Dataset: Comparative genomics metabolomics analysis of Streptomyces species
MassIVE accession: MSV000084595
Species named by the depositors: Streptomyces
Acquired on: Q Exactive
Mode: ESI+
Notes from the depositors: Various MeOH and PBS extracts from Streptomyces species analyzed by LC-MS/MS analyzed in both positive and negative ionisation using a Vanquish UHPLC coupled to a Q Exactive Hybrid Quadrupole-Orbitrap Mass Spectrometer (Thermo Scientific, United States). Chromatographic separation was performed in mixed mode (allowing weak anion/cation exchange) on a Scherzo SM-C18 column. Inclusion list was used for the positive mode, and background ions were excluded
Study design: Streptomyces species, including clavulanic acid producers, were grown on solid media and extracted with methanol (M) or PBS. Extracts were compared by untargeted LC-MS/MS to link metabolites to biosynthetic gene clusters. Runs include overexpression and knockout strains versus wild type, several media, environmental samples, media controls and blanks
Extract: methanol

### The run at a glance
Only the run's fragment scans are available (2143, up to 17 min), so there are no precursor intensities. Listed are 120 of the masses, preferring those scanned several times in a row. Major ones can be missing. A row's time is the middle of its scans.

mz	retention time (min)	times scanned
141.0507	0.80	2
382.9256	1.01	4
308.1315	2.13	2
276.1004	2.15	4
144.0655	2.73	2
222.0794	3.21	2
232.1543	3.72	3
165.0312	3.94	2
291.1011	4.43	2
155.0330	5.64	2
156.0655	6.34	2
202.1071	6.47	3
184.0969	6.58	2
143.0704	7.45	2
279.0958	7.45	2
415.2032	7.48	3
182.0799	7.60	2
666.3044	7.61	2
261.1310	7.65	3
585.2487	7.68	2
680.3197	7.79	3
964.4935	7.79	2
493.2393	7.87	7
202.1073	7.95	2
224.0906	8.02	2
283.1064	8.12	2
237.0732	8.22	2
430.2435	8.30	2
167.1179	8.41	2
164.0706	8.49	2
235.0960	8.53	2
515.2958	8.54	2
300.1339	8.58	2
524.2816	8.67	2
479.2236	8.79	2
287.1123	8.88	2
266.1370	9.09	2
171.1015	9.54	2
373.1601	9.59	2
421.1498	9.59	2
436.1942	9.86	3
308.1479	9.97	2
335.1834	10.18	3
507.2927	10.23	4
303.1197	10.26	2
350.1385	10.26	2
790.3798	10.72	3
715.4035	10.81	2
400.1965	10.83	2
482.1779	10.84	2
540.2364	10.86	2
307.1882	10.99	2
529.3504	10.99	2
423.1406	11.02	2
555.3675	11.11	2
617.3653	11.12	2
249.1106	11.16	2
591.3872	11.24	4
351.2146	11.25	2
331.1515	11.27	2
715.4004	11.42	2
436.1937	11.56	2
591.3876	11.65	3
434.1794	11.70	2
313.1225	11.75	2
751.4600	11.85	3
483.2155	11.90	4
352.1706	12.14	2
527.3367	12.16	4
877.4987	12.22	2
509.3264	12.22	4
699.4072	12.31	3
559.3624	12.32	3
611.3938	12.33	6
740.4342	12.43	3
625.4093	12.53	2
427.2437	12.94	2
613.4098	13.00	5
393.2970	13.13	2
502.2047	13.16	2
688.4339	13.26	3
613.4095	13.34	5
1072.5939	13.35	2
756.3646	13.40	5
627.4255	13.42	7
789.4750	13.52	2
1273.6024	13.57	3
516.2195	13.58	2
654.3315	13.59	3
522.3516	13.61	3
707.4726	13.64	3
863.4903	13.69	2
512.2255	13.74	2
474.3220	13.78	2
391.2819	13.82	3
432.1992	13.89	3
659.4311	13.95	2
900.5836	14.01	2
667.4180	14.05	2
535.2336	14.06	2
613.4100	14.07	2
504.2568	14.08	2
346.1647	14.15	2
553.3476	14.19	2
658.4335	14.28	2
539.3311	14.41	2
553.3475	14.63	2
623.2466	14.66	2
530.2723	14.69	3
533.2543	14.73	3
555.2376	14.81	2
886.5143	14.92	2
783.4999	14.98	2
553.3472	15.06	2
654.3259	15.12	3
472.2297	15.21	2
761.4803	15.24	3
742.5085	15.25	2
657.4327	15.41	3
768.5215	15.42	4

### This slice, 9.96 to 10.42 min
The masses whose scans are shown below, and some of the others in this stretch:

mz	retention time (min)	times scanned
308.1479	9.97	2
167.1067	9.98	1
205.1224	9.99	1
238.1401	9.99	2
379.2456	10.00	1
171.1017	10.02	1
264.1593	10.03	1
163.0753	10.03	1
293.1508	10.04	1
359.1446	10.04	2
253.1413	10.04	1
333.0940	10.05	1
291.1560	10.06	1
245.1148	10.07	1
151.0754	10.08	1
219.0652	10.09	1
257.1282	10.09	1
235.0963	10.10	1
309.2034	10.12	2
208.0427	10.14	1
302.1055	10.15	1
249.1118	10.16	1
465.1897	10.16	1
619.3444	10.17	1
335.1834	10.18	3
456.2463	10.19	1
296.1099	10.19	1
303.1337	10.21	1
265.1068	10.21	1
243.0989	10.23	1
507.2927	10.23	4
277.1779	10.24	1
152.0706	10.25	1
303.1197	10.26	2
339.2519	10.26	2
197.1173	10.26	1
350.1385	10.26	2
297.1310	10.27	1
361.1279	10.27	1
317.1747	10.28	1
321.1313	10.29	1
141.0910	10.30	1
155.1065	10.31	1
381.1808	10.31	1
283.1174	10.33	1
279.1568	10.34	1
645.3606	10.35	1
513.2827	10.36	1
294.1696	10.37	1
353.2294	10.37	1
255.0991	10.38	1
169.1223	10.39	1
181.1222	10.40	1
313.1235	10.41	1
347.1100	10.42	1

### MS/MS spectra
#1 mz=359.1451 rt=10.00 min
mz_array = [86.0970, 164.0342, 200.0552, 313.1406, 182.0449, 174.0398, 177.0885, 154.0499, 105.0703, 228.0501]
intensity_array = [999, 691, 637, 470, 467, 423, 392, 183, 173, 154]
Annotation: C15H23N2O8+; most likely C15H22N2O8 as [M+H]+. No structure assigned.
Peak assignments: 86.0970 C5H12N+ | 105.0703 C8H9+ | 154.0499 C7H8NO3+ | 164.0342 C8H6NO3+ | 174.0398 C6H8NO5+ | 182.0449 C8H8NO4+ | 200.0552 C8H10NO5+ | 228.0501 C9H10NO6+ | 313.1406 C14H21N2O6+

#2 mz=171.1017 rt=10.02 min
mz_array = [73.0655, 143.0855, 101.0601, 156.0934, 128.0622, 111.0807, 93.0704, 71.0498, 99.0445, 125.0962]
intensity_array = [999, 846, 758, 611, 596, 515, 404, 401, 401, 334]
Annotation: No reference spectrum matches. No confident formula. Precursor loses CH2O2 to 125.0962, C2H4O2 to 111.0807. Small ions: 125.0962 C8H13O+, 111.0807 C7H11O+, 101.0601 C5H9O2+, 99.0445 C5H7O2+, 93.0704 C7H9+, 73.0655 C4H9O+, 71.0498 C4H7O+.

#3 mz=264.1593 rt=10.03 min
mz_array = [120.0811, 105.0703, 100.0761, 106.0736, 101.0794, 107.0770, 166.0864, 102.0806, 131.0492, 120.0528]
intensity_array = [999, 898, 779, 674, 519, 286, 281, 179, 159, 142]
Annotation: C15H22NO3+; most likely C15H21NO3 as [M+H]+. No structure assigned.
Peak assignments: 100.0761 C5H10NO+ | 105.0703 C8H9+ | 120.0811 C8H10N+ | 131.0492 C9H7O+ | 166.0864 C9H12NO2+

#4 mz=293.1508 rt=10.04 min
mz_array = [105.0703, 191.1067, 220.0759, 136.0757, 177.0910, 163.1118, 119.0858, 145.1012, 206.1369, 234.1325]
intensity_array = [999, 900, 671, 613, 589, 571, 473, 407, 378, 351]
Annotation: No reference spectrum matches. No confident formula. Small ions: 145.1012 C11H13+, 136.0757 C8H10NO+, 119.0858 C9H11+, 105.0703 C8H9+. Possible markers: 136.0757 (tyrosine immonium).

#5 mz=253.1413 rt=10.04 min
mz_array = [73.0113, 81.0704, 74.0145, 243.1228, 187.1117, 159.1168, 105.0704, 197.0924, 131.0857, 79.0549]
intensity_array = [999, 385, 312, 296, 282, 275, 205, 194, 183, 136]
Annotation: The ion is C12H22NaO4+. This ion alone may not settle the call.

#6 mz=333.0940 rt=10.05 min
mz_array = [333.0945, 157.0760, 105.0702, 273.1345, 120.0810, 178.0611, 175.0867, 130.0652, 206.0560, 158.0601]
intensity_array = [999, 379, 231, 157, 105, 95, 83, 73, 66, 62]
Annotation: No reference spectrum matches. No confident formula. Small ions: 157.0760 C10H9N2+, 130.0652 C9H8N+, 120.0810 C8H10N+, 105.0702 C8H9+. Possible markers: 130.0652 (indole methylene), 120.0810 (phenylalanine immonium).

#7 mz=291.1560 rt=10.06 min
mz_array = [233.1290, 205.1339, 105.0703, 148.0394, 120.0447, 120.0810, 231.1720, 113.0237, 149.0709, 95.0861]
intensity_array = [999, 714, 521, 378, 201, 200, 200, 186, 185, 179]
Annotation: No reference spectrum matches. No confident formula. Small ions: 113.0237 C5H5O3+, 105.0703 C8H9+, 95.0861 C7H11+.

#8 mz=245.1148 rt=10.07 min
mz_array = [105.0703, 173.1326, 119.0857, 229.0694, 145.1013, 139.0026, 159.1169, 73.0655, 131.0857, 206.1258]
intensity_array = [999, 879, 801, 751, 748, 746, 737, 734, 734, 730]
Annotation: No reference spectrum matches. No confident formula. Small ions: 173.1326 C13H17+, 159.1169 C12H15+, 145.1013 C11H13+, 131.0857 C10H11+, 119.0857 C9H11+, 105.0703 C8H9+, 73.0655 C4H9O+.

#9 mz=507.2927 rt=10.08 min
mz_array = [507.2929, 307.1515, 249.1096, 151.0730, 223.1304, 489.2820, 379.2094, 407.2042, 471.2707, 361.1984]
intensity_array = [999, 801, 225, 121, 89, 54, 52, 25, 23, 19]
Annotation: C26H44NaO8+; most likely C26H44O8 as [M+Na]+. No structure assigned.
Peak assignments: 151.0730 C7H12NaO2+ | 223.1304 C11H20NaO3+ | 249.1096 C12H18NaO4+ | 307.1515 C15H24NaO5+ | 379.2094 C19H32NaO6+ | 489.2820 C26H42NaO7+ | 507.2929 C26H44NaO8+ precursor

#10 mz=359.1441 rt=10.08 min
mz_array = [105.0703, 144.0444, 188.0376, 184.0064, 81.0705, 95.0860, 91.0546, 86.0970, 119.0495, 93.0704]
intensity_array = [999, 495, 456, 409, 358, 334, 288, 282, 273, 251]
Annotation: C15H23N2O8+; most likely C15H22N2O8 as [M+H]+. No structure assigned. A better scan would help confirm this.
Peak assignments: 81.0705 C6H9+ | 86.0970 C5H12N+ | 91.0546 C7H7+ | 93.0704 C7H9+ | 95.0860 C7H11+ | 105.0703 C8H9+ | 119.0495 C8H7O+ | 144.0444 C9H6NO+

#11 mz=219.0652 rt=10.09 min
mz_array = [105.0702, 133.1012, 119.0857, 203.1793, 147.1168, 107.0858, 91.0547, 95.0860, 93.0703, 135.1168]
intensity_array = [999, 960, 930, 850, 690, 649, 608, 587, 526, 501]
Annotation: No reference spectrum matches. No confident formula. Small ions: 105.0702 C8H9+, 93.0703 C7H9+, 91.0547 C7H7+. Possible markers: 91.0547 (benzyl or tropylium).

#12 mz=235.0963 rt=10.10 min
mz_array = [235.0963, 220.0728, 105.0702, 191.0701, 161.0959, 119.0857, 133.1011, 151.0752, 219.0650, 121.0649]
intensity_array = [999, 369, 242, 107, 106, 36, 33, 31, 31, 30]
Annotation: The ion is C13H15O4+.
Peak assignments: 105.0702 C8H9+ | 119.0857 C9H11+ | 121.0649 C8H9O+ | 133.1011 C10H13+ | 151.0752 C9H11O2+ | 161.0959 C11H13O+ | 191.0701 C11H11O3+ | 219.0650 C12H11O4+ | 220.0728 C12H12O4+• | 235.0963 C13H15O4+ precursor

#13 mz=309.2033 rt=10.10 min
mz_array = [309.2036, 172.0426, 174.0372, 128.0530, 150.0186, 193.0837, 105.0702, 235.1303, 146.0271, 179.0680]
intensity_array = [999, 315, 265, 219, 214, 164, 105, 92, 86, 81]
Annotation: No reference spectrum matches. No confident formula. Small ions: 105.0702 C8H9+.

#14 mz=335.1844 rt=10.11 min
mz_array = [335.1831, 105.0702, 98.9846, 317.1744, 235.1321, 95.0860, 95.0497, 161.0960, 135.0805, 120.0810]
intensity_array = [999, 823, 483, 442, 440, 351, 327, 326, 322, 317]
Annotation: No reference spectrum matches. Tentative formulas, best first: C14H28ClN4O3+, score 0.19. Precursor loses H2O to 317.1744. Small ions: 135.0805 C9H11O+, 120.0810 C8H10N+, 105.0702 C8H9+, 95.0860 C7H11+, 95.0497 C6H7O+. Possible markers: 120.0810 (phenylalanine immonium).

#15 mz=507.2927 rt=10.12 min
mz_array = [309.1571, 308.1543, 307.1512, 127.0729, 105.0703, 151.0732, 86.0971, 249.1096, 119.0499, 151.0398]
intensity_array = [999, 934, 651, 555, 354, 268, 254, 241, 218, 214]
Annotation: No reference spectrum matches. No confident formula. Small ions: 105.0703 C8H9+, 86.0971 C5H12N+. Possible markers: 86.0971 (leucine or isoleucine immonium).

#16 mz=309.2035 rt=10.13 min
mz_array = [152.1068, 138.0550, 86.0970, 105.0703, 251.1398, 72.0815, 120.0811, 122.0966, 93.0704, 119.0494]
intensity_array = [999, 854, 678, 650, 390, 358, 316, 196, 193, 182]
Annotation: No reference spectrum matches. No confident formula. Small ions: 122.0966 C8H12N+, 120.0811 C8H10N+, 105.0703 C8H9+, 93.0704 C7H9+, 86.0970 C5H12N+, 72.0815 C4H10N+. Possible markers: 120.0811 (phenylalanine immonium), 86.0970 (leucine or isoleucine immonium).

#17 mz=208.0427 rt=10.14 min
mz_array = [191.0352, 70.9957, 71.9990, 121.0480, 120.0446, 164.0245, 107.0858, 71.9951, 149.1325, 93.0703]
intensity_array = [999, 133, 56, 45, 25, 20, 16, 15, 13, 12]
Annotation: Tentative composition C10H10NO2S+. Much of the strong signal is not assigned to this ion.

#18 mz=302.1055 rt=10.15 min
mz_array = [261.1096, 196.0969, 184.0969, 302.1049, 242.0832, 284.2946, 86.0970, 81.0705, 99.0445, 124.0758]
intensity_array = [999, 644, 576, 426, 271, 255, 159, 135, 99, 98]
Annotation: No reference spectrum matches. No confident formula. Small ions: 124.0758 C7H10NO+, 99.0445 C5H7O2+, 86.0970 C5H12N+, 81.0705 C6H9+. Possible markers: 86.0970 (leucine or isoleucine immonium).

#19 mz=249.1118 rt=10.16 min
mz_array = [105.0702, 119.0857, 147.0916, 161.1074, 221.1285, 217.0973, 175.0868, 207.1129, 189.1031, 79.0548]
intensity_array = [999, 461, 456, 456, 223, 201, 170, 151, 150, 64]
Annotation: The ion is C14H17O4+.

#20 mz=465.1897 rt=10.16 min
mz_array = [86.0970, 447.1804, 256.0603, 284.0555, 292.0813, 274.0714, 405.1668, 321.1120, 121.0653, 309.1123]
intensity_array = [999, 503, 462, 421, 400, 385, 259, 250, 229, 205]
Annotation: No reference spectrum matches. Tentative formulas, best first: C21H30N4O6P+, score 0.16. Precursor loses H2O to 447.1804. Small ions: 121.0653 C8H9O+, 86.0970 C5H12N+. Possible markers: 86.0970 (leucine or isoleucine immonium).

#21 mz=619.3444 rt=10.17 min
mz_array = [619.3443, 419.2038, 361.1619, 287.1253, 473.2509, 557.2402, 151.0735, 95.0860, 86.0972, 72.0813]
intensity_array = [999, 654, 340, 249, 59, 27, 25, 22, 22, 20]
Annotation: C32H52NaO10+; most likely C32H52O10 as [M+Na]+. No structure assigned.
Peak assignments: 287.1253 C15H20NaO4+ | 361.1619 C18H26NaO6+ | 419.2038 C21H32NaO7+ | 473.2509 C25H38NaO7+ | 619.3443 C32H52NaO10+ precursor

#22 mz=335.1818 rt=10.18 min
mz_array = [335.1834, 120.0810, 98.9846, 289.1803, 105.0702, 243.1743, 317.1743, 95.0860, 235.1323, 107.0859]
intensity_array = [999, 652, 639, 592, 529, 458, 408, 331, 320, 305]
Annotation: Tentative composition C14H27N2O7+. This ion alone may not settle the call.
Peak assignments: 95.0860 C7H11+ | 105.0702 C8H9+ | 107.0859 C8H11+ | 120.0810 C8H10N+ | 335.1834 C14H27N2O7+ precursor

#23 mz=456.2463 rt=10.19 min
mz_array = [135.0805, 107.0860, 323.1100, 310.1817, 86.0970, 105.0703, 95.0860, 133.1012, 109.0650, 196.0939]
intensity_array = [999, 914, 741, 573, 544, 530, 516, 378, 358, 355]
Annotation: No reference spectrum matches. No confident formula. Small ions: 135.0805 C9H11O+, 133.1012 C10H13+, 109.0650 C7H9O+, 107.0860 C8H11+, 105.0703 C8H9+, 95.0860 C7H11+, 86.0970 C5H12N+. Possible markers: 86.0970 (leucine or isoleucine immonium).

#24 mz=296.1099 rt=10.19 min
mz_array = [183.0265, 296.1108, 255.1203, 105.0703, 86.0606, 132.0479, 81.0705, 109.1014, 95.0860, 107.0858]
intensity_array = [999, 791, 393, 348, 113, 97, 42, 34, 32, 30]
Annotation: Tentative composition C12H19NNaO6+. This ion alone may not settle the call.
Peak assignments: 81.0705 C6H9+ | 86.0606 C4H8NO+ | 105.0703 C8H9+ | 183.0265 C6H8NaO5+ | 296.1108 C12H19NNaO6+ precursor

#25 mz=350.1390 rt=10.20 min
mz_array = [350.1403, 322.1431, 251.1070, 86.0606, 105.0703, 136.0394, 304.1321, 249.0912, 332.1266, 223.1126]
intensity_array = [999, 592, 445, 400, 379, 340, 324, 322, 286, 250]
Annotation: The ion is C21H20NO4+.
Peak assignments: 86.0606 C4H8NO+ | 105.0703 C8H9+ | 136.0394 C7H6NO2+ | 223.1126 C16H15O+ | 249.0912 C17H13O2+ | 251.1070 C17H15O2+ | 350.1403 C21H20NO4+ precursor

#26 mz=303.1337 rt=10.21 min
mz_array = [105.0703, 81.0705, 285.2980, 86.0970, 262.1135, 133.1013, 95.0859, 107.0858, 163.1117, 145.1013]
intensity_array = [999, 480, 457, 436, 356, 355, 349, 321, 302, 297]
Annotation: C16H19N2O4+; most likely C16H18N2O4 as [M+H]+. No structure assigned. A better scan would help confirm this.
Peak assignments: 81.0705 C6H9+ | 86.0970 C5H12N+ | 95.0859 C7H11+ | 105.0703 C8H9+ | 107.0858 C8H11+ | 133.1013 C10H13+ | 145.1013 C11H13+ | 163.1117 C11H15O+

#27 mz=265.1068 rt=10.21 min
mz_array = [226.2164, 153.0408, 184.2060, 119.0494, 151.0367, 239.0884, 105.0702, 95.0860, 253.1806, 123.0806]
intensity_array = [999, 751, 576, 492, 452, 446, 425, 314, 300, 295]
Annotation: Tentative composition C14H17O5+.
Peak assignments: 95.0860 C7H11+ | 105.0702 C8H9+ | 119.0494 C8H7O+ | 123.0806 C8H11O+

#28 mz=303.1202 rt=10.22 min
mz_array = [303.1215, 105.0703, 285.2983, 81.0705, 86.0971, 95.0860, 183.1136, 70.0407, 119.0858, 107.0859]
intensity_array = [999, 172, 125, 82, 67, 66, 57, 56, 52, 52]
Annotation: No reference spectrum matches. No confident formula. Small ions: 119.0858 C9H11+, 107.0859 C8H11+, 105.0703 C8H9+, 95.0860 C7H11+, 86.0971 C5H12N+, 81.0705 C6H9+. Possible markers: 86.0971 (leucine or isoleucine immonium).

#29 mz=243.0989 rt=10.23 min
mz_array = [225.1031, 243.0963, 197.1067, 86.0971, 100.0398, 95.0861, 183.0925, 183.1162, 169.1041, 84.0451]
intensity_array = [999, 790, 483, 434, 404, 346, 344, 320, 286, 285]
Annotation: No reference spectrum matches. No confident formula. Small ions: 100.0398 C4H6NO2+, 95.0861 C7H11+, 86.0971 C5H12N+, 84.0451 C4H6NO+. Possible markers: 86.0971 (leucine or isoleucine immonium), 84.0451 (glutamate or glutamine fragment).

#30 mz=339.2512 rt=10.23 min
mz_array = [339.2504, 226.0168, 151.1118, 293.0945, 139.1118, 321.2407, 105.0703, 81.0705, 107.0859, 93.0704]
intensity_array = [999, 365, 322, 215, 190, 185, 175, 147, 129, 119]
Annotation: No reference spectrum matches. No confident formula. Precursor loses H2O to 321.2407. Small ions: 151.1118 C10H15O+, 139.1118 C9H15O+, 107.0859 C8H11+, 105.0703 C8H9+, 93.0704 C7H9+, 81.0705 C6H9+.

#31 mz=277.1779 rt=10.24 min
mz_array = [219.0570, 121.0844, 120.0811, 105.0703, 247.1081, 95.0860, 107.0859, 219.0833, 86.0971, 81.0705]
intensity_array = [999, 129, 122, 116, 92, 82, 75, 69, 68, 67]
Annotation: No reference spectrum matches. No confident formula. Small ions: 107.0859 C8H11+, 95.0860 C7H11+, 86.0971 C5H12N+, 81.0705 C6H9+.

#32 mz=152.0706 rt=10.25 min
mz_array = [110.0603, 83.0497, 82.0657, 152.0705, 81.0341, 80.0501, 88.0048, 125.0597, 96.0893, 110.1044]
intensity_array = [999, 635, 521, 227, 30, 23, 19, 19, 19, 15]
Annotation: The ion is C8H10NO2+. Class: Furans.
Peak assignments: 82.0657 C5H8N+ | 83.0497 C5H7O+ | 110.0603 C6H8NO+ | 152.0705 C8H10NO2+ precursor

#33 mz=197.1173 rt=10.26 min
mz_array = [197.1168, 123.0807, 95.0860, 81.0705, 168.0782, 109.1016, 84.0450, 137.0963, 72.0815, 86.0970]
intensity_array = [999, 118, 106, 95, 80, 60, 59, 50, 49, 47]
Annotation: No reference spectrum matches. No confident formula. Precursor loses C2H4O2 to 137.0963. Small ions: 137.0963 C9H13O+, 123.0807 C8H11O+, 109.1016 C8H13+, 95.0860 C7H11+, 86.0970 C5H12N+, 81.0705 C6H9+, 72.0815 C4H10N+. Possible markers: 86.0970 (leucine or isoleucine immonium).

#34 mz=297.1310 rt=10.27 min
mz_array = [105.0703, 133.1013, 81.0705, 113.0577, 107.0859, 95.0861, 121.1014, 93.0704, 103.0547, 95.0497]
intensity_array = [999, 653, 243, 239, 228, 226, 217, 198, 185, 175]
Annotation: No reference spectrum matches. No confident formula. Small ions: 133.1013 C10H13+, 121.1014 C9H13+, 107.0859 C8H11+, 105.0703 C8H9+, 103.0547 C8H7+, 95.0861 C7H11+, 95.0497 C6H7O+, 93.0704 C7H9+, 81.0705 C6H9+.

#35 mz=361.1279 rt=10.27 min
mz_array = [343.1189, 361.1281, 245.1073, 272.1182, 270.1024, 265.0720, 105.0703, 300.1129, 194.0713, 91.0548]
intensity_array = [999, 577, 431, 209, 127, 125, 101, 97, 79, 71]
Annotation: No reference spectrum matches. No confident formula. Precursor loses H2O to 343.1189. Small ions: 105.0703 C8H9+, 91.0548 C7H7+.

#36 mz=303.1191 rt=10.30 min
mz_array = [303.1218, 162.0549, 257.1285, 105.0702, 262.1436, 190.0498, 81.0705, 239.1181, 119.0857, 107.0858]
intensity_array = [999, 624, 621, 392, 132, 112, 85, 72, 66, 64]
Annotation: The ion is C15H20NaO5+. A better scan would help confirm this.

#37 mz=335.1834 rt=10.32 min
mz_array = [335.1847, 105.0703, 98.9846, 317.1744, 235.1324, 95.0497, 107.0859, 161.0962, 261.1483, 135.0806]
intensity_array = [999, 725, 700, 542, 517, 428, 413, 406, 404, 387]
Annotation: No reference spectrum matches. Tentative formulas, best first: C17H28NaO5+, score 0.18. Precursor loses H2O to 317.1744. Small ions: 135.0806 C9H11O+, 107.0859 C8H11+, 105.0703 C8H9+, 95.0497 C6H7O+.

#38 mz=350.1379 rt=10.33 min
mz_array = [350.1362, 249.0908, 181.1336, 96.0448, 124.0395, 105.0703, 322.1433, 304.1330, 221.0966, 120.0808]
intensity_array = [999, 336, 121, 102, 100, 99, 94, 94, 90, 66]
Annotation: Likely calcium adduct ion: CaC15H24N3O4+.

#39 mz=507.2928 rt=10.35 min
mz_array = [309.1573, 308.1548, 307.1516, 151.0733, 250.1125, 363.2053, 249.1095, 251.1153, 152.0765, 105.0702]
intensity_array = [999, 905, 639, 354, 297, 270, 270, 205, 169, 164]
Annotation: Tentative composition C26H44NaO8+. This spectrum alone may not be enough to confirm it.

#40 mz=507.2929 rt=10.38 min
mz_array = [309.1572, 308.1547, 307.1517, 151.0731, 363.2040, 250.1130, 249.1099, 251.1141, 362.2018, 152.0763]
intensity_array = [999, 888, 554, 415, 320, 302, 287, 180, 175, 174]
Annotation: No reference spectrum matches. No confident formula.

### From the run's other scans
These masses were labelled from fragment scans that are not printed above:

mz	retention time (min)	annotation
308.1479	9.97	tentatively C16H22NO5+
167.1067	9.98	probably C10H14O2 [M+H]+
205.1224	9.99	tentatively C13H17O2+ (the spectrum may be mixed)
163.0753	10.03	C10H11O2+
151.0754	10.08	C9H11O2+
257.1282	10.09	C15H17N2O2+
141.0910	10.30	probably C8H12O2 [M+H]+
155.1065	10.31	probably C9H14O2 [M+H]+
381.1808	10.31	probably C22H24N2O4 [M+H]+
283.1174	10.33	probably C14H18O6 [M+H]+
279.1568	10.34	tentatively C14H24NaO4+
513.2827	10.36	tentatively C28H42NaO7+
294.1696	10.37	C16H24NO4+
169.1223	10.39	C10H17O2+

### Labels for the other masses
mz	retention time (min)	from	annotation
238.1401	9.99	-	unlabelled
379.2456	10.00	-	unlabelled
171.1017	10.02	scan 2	unlabelled
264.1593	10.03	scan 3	probably C15H21NO3 [M+H]+
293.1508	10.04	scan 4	unlabelled
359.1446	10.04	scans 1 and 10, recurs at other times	probably C15H22N2O8 [M+H]+ (perhaps background, or a peak's tail)
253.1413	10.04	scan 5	probably C12H22NaO4+
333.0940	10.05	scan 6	unlabelled
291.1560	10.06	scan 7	unlabelled
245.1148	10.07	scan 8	unlabelled
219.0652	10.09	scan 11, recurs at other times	unlabelled (perhaps background, or a peak's tail)
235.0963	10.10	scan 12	C13H15O4+
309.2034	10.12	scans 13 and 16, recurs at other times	unlabelled (perhaps background, or a peak's tail)
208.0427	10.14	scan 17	tentatively C10H10NO2S+ (the spectrum may be mixed)
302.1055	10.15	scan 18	unlabelled
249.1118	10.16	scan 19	probably C14H17O4+
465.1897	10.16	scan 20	unlabelled
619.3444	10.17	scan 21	probably C32H52O10 [M+Na]+
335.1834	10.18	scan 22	tentatively C14H27N2O7+
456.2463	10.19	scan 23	unlabelled
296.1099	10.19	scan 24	tentatively C12H19NNaO6+
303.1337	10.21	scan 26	probably C16H18N2O4 [M+H]+
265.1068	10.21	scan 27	tentatively C14H17O5+
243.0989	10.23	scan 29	unlabelled
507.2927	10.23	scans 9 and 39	probably C26H44O8 [M+Na]+
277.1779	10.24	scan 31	unlabelled
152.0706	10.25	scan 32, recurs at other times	C8H10NO2+ (perhaps background, or a peak's tail)
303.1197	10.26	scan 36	probably C15H20NaO5+
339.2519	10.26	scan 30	unlabelled
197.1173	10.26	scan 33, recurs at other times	unlabelled (perhaps background, or a peak's tail)
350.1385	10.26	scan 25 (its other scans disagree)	C21H20NO4+
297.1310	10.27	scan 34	unlabelled
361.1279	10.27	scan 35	unlabelled
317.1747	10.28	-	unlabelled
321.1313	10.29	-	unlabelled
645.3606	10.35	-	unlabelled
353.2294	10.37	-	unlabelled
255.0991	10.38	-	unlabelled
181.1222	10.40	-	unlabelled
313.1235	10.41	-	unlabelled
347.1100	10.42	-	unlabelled